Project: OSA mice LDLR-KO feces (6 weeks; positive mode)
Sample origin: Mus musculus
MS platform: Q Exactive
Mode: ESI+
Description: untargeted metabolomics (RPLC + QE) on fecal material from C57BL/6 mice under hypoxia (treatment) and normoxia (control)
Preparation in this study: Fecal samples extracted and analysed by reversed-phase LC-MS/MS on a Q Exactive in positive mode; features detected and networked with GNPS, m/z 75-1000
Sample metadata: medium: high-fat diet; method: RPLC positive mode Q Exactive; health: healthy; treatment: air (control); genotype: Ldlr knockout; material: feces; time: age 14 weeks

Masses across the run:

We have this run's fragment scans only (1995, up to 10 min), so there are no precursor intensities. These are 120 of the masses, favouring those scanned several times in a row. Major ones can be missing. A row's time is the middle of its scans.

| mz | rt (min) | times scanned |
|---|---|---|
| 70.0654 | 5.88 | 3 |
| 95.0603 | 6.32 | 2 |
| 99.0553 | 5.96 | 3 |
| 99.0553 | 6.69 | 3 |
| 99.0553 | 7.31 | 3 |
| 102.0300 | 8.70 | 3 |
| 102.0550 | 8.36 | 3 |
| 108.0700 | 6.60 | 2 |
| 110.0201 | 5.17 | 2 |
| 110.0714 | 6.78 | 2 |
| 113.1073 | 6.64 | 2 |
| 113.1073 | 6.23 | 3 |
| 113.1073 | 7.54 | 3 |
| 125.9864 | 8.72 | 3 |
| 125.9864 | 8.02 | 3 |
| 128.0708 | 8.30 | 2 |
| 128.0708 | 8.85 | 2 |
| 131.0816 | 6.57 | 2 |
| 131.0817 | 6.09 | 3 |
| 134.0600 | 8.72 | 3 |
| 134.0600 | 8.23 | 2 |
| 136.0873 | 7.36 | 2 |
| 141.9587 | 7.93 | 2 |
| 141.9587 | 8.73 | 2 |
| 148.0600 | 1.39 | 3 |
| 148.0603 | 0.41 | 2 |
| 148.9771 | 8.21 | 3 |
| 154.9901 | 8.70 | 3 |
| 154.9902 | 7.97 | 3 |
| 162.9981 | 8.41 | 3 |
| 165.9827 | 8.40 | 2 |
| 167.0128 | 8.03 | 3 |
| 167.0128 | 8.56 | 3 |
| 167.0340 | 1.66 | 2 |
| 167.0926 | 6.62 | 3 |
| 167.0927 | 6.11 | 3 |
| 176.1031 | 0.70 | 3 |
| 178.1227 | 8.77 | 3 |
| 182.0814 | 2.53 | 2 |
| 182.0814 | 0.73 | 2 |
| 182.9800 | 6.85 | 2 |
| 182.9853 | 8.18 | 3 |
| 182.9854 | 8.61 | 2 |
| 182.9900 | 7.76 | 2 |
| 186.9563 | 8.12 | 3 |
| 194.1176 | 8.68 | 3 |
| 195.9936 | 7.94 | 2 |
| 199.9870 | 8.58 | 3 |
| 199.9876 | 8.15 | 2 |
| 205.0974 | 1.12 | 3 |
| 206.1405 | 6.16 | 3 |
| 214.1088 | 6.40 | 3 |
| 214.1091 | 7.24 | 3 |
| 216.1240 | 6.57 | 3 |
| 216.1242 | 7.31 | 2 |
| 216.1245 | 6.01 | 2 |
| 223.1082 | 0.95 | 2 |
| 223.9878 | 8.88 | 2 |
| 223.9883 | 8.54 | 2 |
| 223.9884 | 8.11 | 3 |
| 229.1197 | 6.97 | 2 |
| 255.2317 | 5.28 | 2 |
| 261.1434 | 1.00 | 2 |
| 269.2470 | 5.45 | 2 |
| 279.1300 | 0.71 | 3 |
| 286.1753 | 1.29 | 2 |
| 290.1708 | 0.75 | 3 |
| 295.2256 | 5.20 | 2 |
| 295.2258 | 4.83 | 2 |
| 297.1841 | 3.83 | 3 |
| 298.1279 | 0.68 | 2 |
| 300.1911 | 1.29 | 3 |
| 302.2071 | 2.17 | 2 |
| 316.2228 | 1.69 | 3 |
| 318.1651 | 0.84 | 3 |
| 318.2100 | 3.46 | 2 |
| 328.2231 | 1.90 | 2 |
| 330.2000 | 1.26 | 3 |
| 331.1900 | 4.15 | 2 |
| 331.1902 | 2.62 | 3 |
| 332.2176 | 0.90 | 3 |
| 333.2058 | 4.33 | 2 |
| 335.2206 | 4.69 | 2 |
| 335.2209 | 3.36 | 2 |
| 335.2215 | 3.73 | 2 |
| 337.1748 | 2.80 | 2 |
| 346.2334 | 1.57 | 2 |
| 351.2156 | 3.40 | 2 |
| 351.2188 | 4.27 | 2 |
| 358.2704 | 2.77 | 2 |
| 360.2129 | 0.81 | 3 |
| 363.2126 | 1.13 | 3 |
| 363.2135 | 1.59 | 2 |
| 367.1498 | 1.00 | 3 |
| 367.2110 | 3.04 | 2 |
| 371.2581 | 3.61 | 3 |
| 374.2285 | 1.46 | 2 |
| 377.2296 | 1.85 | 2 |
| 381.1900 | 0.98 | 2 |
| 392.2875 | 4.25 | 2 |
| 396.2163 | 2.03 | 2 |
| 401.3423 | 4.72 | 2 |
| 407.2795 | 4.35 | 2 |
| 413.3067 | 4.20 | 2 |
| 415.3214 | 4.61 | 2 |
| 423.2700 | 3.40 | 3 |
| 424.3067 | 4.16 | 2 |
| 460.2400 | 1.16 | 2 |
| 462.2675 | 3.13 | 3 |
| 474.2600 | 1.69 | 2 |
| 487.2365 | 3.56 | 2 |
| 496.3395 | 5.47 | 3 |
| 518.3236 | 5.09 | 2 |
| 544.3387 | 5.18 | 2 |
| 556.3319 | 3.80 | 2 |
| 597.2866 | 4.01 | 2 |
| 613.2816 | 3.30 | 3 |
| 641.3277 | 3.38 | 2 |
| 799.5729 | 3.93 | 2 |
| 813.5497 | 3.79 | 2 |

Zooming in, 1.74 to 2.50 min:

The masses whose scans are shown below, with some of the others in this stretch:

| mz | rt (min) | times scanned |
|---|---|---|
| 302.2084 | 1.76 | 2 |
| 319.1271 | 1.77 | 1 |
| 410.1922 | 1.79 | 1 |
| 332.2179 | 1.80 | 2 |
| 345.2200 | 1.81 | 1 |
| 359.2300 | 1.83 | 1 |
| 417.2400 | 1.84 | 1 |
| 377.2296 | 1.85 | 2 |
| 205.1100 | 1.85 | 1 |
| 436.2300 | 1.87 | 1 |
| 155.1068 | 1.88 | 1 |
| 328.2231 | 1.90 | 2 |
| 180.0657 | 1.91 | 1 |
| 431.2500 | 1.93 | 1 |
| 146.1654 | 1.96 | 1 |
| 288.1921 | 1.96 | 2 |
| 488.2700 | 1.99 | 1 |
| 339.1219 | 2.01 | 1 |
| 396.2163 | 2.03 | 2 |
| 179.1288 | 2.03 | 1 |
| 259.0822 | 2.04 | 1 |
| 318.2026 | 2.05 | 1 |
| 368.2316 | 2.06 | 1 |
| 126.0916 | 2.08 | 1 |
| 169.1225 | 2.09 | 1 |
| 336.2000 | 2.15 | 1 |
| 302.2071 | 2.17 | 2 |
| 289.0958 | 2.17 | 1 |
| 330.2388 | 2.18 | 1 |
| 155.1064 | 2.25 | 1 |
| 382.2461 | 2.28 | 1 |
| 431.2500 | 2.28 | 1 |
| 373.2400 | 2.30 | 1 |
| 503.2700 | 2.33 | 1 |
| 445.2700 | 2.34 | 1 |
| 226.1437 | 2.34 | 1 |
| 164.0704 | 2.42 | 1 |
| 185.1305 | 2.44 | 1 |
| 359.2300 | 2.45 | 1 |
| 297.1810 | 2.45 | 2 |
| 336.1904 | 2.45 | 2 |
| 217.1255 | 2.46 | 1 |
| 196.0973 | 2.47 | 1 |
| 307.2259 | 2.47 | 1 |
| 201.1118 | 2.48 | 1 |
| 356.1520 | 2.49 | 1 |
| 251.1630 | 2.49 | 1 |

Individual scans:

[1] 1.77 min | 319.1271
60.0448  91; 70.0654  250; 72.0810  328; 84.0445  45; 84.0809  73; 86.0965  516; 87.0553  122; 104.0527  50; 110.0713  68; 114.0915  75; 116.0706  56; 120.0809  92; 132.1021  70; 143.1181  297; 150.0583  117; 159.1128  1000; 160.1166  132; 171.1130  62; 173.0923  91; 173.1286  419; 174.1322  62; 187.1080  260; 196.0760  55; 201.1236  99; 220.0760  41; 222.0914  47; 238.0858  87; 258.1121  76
Formula candidates: C16H19N2O5+ 0.08. By mass alone: 120.0809 C8H10N+, 87.0553 C3H7N2O+, 86.0965 C5H12N+, 72.0810 C4H10N+, 70.0654 C4H8N+. Possible markers: 86.0965 (leucine or isoleucine immonium), 70.0654 (proline immonium).

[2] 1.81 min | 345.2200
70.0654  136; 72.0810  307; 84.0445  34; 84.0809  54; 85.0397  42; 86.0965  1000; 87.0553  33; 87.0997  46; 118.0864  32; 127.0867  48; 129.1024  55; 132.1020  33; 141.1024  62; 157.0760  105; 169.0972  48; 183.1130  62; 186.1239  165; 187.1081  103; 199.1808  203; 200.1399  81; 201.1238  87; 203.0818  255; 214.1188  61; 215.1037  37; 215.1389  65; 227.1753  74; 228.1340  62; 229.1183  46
Formula candidates: C17H33N2O3S+ 0.18. By mass alone: 86.0965 C5H12N+, 84.0809 C5H10N+, 72.0810 C4H10N+, 70.0654 C4H8N+. Possible markers: 86.0965 (leucine or isoleucine immonium).

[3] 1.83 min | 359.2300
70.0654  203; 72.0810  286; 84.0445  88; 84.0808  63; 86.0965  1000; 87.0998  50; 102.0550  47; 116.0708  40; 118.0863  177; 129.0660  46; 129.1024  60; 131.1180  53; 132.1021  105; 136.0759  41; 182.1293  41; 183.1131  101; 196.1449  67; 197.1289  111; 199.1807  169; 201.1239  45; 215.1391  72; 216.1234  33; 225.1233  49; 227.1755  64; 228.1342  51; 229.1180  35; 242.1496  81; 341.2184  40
[M+H]+ of C16H30N4O5; a weak lead is Ile-Gln-Val, CCC(C)C(N)C(=O)NC(CCC(N)=O)C(=O)NC(C(=O)O)C(C)C or something close to it. Likely class: Carboxylic acids and derivatives.
Candidates for C16H30N4O5 [M+H]+, with the chance of each:
- Ile-Gln-Val, CCC(C)C(N)C(=O)NC(CCC(N)=O)C(=O)NC(C(=O)O)C(C)C 38%
- Leu-Gln-Val, CC(C)CC(N)C(=O)NC(CCC(N)=O)C(=O)NC(C(=O)O)C(C)C 11%
- none of these 51%

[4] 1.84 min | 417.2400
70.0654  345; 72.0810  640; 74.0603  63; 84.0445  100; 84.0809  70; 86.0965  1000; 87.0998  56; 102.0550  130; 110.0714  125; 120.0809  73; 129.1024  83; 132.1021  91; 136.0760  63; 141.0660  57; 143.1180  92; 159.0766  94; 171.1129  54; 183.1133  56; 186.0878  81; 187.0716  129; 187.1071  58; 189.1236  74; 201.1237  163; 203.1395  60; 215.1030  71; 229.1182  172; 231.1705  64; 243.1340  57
Formula candidates: C23H33N2O5+ 0.13. By mass alone: 102.0550 C4H8NO2+, 86.0965 C5H12N+, 84.0445 C4H6NO+, 72.0810 C4H10N+, 70.0654 C4H8N+. Possible markers: 86.0965 (leucine or isoleucine immonium), 70.0654 (proline immonium).

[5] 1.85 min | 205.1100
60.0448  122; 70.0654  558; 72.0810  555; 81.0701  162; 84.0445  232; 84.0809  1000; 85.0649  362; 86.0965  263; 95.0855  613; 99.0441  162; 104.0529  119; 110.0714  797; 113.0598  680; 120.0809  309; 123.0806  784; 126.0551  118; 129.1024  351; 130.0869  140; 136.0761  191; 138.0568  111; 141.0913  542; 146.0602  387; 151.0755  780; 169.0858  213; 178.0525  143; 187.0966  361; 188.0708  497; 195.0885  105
By mass alone: 120.0809 C8H10N+, 95.0855 C7H11+, 84.0809 C5H10N+, 72.0810 C4H10N+, 70.0654 C4H8N+. Possible markers: 120.0809 (phenylalanine immonium), 84.0809 (lysine or pipecolate immonium), 70.0654 (proline immonium).

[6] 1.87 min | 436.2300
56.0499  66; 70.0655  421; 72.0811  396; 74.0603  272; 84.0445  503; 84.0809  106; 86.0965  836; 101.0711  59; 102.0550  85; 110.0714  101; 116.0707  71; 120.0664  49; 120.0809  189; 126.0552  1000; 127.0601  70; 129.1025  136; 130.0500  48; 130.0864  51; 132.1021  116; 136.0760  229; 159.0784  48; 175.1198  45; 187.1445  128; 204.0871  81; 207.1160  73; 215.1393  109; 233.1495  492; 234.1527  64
Best ion formula, uncertain: C18H34N3O9+.

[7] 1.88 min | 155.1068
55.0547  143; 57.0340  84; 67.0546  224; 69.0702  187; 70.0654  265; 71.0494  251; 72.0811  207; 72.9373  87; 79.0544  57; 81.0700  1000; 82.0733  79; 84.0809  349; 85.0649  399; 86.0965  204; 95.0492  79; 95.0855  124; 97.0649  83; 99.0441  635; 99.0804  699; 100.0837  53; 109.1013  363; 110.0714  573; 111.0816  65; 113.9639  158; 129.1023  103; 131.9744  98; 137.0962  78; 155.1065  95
Precursor loses CH2O2 to 109.1013, C4H8 to 99.0441, C2H4O2 to 95.0855. By mass alone: 109.1013 C8H13+, 86.0965 C5H12N+, 84.0809 C5H10N+, 81.0700 C6H9+, 67.0546 C5H7+. Possible markers: 86.0965 (leucine or isoleucine immonium), 84.0809 (lysine or pipecolate immonium).

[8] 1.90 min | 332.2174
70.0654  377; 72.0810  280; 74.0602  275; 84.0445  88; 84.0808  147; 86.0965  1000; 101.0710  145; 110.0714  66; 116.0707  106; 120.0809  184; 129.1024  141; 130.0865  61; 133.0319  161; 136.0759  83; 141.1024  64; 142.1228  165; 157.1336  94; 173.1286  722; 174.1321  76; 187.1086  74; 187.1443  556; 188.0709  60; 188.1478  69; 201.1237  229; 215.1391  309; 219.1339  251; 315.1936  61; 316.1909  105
Peaks explained: 187.1443 C9H19N2O2+, 173.1286 C8H17N2O2+, 86.0965 C5H12N+. C15H30N3O5+; most likely C15H29N3O5 as [M+H]+. No structure assigned.

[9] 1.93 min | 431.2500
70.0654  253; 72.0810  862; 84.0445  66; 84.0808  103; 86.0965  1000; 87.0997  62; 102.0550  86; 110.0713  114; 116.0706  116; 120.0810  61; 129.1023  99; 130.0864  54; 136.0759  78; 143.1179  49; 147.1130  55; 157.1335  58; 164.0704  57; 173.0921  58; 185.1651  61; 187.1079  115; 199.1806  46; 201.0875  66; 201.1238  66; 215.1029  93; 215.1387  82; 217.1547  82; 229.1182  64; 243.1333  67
Assigned product ions: 116.0706 C5H10NO2+, 86.0965 C5H12N+, 72.0810 C4H10N+, 70.0654 C4H8N+. [M+H]+ of C19H34N4O7; a weak lead is CCC(C)C(N)C(=O)NC(C)C(=O)NC(C(=O)NC(CCC(=O)O)C(=O)O)C(C)C or something close to it.

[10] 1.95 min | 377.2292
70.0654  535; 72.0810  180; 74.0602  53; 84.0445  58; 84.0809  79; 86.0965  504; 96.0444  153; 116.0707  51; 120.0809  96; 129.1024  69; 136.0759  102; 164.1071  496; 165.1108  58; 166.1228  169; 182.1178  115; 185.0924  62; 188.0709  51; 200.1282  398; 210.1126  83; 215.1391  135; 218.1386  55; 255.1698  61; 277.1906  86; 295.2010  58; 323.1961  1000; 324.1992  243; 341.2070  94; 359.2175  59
C17H33N2O7+; most likely C17H32N2O7 as [M+H]+. No structure assigned.

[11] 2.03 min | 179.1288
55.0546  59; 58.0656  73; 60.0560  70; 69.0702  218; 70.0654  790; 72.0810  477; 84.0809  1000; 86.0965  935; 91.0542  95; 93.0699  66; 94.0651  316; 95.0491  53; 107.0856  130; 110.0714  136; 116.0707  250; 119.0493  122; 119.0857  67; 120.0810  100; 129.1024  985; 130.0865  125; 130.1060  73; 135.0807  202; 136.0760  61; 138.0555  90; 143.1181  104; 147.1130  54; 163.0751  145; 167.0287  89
Best ion formula, uncertain: C9H15N4+. The call may need more than this one scan.

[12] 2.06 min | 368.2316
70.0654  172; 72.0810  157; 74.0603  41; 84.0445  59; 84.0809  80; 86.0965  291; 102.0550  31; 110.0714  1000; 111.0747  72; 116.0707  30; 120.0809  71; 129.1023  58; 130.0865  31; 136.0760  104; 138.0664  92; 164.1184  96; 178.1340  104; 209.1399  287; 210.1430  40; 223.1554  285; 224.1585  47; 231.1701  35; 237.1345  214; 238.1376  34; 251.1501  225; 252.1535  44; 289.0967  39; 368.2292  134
C17H30N5O4+; most likely C17H29N5O4 as [M+H]+. No structure assigned.
Candidates for C17H29N5O4 [M+H]+, with the chance of each:
- CC(C)CC(NC(=O)C(NC(=O)C(N)Cc1cnc[nH]1)C(C)C)C(=O)O 12%
- CCC(C)C(NC(=O)C(NC(=O)C(N)Cc1cnc[nH]1)C(C)C)C(=O)O 9%
- none of these 79%

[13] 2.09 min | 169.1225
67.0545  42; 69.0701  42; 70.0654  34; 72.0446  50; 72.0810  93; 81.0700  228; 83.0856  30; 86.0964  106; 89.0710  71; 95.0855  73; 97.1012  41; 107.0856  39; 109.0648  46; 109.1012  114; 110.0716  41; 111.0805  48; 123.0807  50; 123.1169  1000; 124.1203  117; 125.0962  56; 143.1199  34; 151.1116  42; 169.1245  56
Precursor loses CH2O2 to 123.1169, C2H4O2 to 109.1012. By mass alone: 123.1169 C9H15+, 109.1012 C8H13+, 95.0855 C7H11+, 81.0700 C6H9+.

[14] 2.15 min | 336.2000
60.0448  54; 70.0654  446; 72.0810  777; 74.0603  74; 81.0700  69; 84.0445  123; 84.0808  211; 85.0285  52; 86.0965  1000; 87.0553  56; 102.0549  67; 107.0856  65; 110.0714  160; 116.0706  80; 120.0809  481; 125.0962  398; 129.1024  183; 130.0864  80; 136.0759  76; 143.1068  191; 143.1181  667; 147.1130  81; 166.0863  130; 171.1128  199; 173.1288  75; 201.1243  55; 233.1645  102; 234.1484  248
By mass alone: 120.0809 C8H10N+, 86.0965 C5H12N+, 84.0808 C5H10N+, 72.0810 C4H10N+, 70.0654 C4H8N+. Possible markers: 120.0809 (phenylalanine immonium), 86.0965 (leucine or isoleucine immonium), 84.0808 (lysine or pipecolate immonium).

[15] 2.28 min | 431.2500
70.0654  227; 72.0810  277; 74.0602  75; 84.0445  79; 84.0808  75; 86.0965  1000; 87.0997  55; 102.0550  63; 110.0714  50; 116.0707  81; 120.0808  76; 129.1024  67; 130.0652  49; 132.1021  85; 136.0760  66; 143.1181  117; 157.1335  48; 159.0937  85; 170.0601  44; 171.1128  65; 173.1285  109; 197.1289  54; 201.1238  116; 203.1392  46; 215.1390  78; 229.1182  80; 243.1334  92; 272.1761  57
[M+H]+ of C19H34N4O7; a weak lead is CCC(C)C(N)C(=O)NC(C)C(=O)NC(C(=O)NC(CCC(=O)O)C(=O)O)C(C)C or something close to it.

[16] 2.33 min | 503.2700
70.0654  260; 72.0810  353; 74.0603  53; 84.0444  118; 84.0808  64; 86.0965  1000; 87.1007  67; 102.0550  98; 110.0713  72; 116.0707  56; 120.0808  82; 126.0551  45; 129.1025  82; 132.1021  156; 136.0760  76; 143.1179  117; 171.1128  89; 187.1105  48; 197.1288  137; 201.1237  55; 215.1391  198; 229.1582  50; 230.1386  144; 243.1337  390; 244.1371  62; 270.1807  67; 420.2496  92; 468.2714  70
Peaks explained: 243.1337 C11H19N2O4+, 86.0965 C5H12N+. C22H39N4O9+; most likely C22H38N4O9 as [M+H]+. No structure assigned.
Candidates for C22H38N4O9 [M+H]+, with the chance of each:
- CC(C)CC(N)C(=O)NC(CCC(=O)O)C(=O)NC(CCC(=O)O)C(=O)NC(CC(C)C)C(=O)O 13%
- none of these 87%

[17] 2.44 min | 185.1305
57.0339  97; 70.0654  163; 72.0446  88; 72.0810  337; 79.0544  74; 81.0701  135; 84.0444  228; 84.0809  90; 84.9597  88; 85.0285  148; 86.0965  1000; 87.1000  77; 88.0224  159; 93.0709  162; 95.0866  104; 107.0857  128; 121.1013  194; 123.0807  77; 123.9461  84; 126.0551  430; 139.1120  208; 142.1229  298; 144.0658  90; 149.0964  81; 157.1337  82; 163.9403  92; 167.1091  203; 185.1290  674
C9H17N2O2+; most likely C9H16N2O2 as [M+H]+. No structure assigned.

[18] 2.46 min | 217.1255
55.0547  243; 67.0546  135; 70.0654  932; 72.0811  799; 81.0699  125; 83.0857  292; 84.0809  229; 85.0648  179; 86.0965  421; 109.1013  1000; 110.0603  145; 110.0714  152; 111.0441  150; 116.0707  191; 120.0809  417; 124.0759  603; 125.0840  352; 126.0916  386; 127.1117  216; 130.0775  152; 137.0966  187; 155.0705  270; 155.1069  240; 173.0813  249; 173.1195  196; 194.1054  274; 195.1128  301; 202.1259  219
By mass alone: 109.1013 C8H13+, 83.0857 C6H11+, 81.0699 C6H9+, 67.0546 C5H7+, 55.0547 C4H7+.

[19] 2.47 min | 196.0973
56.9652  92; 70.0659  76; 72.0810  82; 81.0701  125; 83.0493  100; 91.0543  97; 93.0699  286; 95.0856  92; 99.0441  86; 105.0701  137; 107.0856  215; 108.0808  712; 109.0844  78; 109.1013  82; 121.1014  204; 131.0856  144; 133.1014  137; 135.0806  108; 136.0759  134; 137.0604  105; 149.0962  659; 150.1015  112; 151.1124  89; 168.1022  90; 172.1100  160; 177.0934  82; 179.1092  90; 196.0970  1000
Best ion formula, uncertain: C10H14NO3+. This ion alone may not settle the call.

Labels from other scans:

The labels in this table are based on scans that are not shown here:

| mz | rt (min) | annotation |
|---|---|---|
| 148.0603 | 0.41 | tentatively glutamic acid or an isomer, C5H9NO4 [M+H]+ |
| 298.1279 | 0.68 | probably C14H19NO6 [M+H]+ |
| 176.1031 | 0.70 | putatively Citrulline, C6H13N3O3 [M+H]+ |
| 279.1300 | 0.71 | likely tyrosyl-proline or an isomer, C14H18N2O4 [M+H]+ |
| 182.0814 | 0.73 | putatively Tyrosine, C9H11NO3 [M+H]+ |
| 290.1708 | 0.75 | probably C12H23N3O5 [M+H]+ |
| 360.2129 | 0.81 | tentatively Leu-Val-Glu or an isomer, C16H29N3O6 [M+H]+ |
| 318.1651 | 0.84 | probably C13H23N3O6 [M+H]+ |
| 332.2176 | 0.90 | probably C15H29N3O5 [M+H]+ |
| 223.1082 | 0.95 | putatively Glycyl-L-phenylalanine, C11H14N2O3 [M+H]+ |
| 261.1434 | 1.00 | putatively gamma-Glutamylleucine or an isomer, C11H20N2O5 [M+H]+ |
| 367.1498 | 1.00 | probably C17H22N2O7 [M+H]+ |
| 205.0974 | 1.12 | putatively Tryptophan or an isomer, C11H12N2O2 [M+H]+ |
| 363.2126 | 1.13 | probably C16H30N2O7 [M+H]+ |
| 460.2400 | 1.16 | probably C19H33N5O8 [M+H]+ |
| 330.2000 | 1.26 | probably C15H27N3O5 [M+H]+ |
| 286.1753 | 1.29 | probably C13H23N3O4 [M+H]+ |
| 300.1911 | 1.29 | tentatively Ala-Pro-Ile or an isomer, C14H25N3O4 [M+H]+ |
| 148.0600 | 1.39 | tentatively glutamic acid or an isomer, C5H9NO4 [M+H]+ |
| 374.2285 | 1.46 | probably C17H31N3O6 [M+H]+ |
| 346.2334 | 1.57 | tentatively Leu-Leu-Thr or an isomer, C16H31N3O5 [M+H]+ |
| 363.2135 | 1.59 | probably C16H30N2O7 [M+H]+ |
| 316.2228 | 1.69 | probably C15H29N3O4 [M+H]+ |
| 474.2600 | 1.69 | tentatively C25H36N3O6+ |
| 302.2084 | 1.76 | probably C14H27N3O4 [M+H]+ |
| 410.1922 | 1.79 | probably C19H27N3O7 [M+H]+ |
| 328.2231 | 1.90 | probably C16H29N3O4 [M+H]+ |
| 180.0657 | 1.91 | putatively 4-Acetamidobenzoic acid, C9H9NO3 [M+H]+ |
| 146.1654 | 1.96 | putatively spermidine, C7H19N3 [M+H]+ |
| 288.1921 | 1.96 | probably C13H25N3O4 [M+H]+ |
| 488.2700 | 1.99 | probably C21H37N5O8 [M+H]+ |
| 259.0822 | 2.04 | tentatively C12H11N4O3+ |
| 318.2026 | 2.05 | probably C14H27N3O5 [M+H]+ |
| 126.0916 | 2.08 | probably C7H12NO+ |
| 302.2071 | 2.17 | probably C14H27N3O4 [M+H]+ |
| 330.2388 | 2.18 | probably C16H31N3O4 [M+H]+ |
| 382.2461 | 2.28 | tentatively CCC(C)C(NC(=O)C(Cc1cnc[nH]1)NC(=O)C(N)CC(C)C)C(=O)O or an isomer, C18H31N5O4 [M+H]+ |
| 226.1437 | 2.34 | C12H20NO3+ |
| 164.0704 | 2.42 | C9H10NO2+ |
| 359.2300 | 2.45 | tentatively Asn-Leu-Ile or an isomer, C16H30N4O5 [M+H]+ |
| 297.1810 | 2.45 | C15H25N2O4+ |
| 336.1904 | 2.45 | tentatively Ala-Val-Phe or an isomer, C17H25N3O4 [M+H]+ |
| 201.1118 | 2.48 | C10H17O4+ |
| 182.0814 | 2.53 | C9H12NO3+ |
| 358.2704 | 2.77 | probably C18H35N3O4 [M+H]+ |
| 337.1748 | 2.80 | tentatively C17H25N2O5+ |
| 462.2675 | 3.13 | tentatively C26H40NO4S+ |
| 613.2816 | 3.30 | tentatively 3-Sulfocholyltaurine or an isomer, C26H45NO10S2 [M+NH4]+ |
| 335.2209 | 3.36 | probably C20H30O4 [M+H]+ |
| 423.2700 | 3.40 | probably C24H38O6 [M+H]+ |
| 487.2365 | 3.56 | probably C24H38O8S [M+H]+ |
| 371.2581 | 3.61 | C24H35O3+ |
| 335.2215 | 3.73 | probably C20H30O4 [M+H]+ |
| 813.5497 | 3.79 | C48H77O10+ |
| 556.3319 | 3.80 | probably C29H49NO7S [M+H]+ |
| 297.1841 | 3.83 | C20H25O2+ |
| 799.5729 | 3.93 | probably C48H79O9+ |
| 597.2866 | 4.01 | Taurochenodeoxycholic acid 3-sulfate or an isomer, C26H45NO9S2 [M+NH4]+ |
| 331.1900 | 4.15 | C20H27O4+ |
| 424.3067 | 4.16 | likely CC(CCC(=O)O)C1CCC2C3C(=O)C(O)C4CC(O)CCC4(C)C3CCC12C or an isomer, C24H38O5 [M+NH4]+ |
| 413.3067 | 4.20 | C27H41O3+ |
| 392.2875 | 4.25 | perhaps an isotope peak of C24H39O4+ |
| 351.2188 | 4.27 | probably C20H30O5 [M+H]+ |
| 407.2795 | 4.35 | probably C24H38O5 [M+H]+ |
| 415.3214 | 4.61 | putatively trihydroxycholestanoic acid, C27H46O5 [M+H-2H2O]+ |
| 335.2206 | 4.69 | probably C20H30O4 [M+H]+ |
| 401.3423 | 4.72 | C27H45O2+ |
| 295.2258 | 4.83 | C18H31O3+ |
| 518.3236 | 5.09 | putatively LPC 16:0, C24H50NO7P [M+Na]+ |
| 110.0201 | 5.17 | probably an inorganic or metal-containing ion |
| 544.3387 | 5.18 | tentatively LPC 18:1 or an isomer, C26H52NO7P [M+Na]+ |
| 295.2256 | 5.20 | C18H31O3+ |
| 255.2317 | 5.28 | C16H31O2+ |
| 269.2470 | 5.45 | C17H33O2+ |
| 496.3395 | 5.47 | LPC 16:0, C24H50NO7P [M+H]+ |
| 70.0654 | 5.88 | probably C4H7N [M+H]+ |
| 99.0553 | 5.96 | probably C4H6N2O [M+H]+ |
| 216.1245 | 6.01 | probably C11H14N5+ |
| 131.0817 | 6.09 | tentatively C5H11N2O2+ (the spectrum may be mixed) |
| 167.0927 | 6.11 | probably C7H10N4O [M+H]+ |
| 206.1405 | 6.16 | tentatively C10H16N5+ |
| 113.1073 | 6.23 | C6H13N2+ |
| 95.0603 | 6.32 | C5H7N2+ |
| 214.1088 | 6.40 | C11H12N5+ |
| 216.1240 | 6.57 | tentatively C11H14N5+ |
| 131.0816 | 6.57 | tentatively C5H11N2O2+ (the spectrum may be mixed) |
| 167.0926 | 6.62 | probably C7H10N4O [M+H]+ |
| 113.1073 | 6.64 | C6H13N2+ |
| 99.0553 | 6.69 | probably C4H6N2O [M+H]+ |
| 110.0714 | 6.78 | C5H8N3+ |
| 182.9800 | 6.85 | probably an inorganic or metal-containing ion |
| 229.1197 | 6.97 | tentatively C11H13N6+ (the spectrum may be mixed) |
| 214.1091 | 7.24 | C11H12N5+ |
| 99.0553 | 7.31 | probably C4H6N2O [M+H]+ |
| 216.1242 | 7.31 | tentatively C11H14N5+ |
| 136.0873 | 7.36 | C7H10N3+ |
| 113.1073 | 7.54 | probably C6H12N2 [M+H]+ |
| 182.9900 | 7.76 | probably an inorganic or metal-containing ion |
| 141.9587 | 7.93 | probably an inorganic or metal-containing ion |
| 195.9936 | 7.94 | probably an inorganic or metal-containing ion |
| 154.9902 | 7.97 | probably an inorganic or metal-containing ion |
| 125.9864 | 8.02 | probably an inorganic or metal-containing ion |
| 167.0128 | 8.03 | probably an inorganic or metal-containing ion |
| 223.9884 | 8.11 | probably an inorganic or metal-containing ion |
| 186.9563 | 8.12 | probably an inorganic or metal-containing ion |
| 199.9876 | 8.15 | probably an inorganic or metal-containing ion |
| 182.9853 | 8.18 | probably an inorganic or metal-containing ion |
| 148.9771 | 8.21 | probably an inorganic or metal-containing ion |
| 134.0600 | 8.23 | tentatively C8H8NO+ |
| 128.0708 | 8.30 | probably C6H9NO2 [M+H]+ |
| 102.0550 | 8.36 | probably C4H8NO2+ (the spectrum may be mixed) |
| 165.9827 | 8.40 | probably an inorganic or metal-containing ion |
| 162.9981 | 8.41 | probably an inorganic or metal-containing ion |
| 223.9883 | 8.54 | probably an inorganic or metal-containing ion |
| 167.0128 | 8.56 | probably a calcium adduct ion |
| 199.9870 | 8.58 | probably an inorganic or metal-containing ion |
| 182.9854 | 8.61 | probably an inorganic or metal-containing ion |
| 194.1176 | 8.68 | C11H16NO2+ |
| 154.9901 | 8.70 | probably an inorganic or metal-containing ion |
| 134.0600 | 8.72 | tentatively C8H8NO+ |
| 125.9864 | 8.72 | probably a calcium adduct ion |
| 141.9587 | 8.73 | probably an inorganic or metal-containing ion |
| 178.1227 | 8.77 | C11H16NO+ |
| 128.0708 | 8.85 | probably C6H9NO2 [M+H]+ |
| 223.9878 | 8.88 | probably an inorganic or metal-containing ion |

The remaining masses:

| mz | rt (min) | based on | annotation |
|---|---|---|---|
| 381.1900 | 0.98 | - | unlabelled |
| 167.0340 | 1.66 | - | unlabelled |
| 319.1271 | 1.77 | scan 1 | unlabelled |
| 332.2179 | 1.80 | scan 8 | probably C15H29N3O5 [M+H]+ |
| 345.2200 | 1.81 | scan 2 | unlabelled |
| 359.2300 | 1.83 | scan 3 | tentatively Ile-Gln-Val or an isomer, C16H30N4O5 [M+H]+ |
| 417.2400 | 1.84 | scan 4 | unlabelled |
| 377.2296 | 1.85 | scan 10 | probably C17H32N2O7 [M+H]+ |
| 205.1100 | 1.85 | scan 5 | unlabelled |
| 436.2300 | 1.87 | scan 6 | tentatively C18H34N3O9+ |
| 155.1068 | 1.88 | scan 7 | unlabelled |
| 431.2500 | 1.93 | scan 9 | tentatively CCC(C)C(N)C(=O)NC(C)C(=O)NC(C(=O)NC(CCC(=O)O)C(=O)O)C(C)C or an isomer, C19H34N4O7 [M+H]+ |
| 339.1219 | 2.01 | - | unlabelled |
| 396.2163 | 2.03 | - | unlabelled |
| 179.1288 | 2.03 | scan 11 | tentatively C9H15N4+ |
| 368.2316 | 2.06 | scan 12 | probably C17H29N5O4 [M+H]+ |
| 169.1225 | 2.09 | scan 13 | unlabelled |
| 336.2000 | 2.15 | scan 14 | unlabelled |
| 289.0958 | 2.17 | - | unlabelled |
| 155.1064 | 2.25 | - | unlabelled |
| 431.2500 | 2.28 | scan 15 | tentatively CCC(C)C(N)C(=O)NC(C)C(=O)NC(C(=O)NC(CCC(=O)O)C(=O)O)C(C)C or an isomer, C19H34N4O7 [M+H]+ |
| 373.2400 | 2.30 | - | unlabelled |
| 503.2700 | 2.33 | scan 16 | probably C22H38N4O9 [M+H]+ |
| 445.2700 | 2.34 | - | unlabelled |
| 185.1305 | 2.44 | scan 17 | probably C9H16N2O2 [M+H]+ |
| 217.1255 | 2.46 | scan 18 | unlabelled |
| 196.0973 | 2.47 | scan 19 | tentatively C10H14NO3+ |
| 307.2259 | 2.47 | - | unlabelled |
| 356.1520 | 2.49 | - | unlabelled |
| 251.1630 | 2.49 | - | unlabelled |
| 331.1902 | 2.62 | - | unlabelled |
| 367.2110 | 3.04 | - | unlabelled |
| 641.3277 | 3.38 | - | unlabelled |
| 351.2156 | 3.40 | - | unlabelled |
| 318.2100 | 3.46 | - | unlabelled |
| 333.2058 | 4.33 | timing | probably [M+H-H2O]+ of the molecule that gives 351.2188 (C20H30O5) |
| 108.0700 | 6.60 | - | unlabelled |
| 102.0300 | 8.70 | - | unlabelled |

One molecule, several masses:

- At 4.27 min, 2 masses probably come from one molecule, C20H30O5: 351.2188 [M+H]+ and 333.2058 [M+H-H2O]+.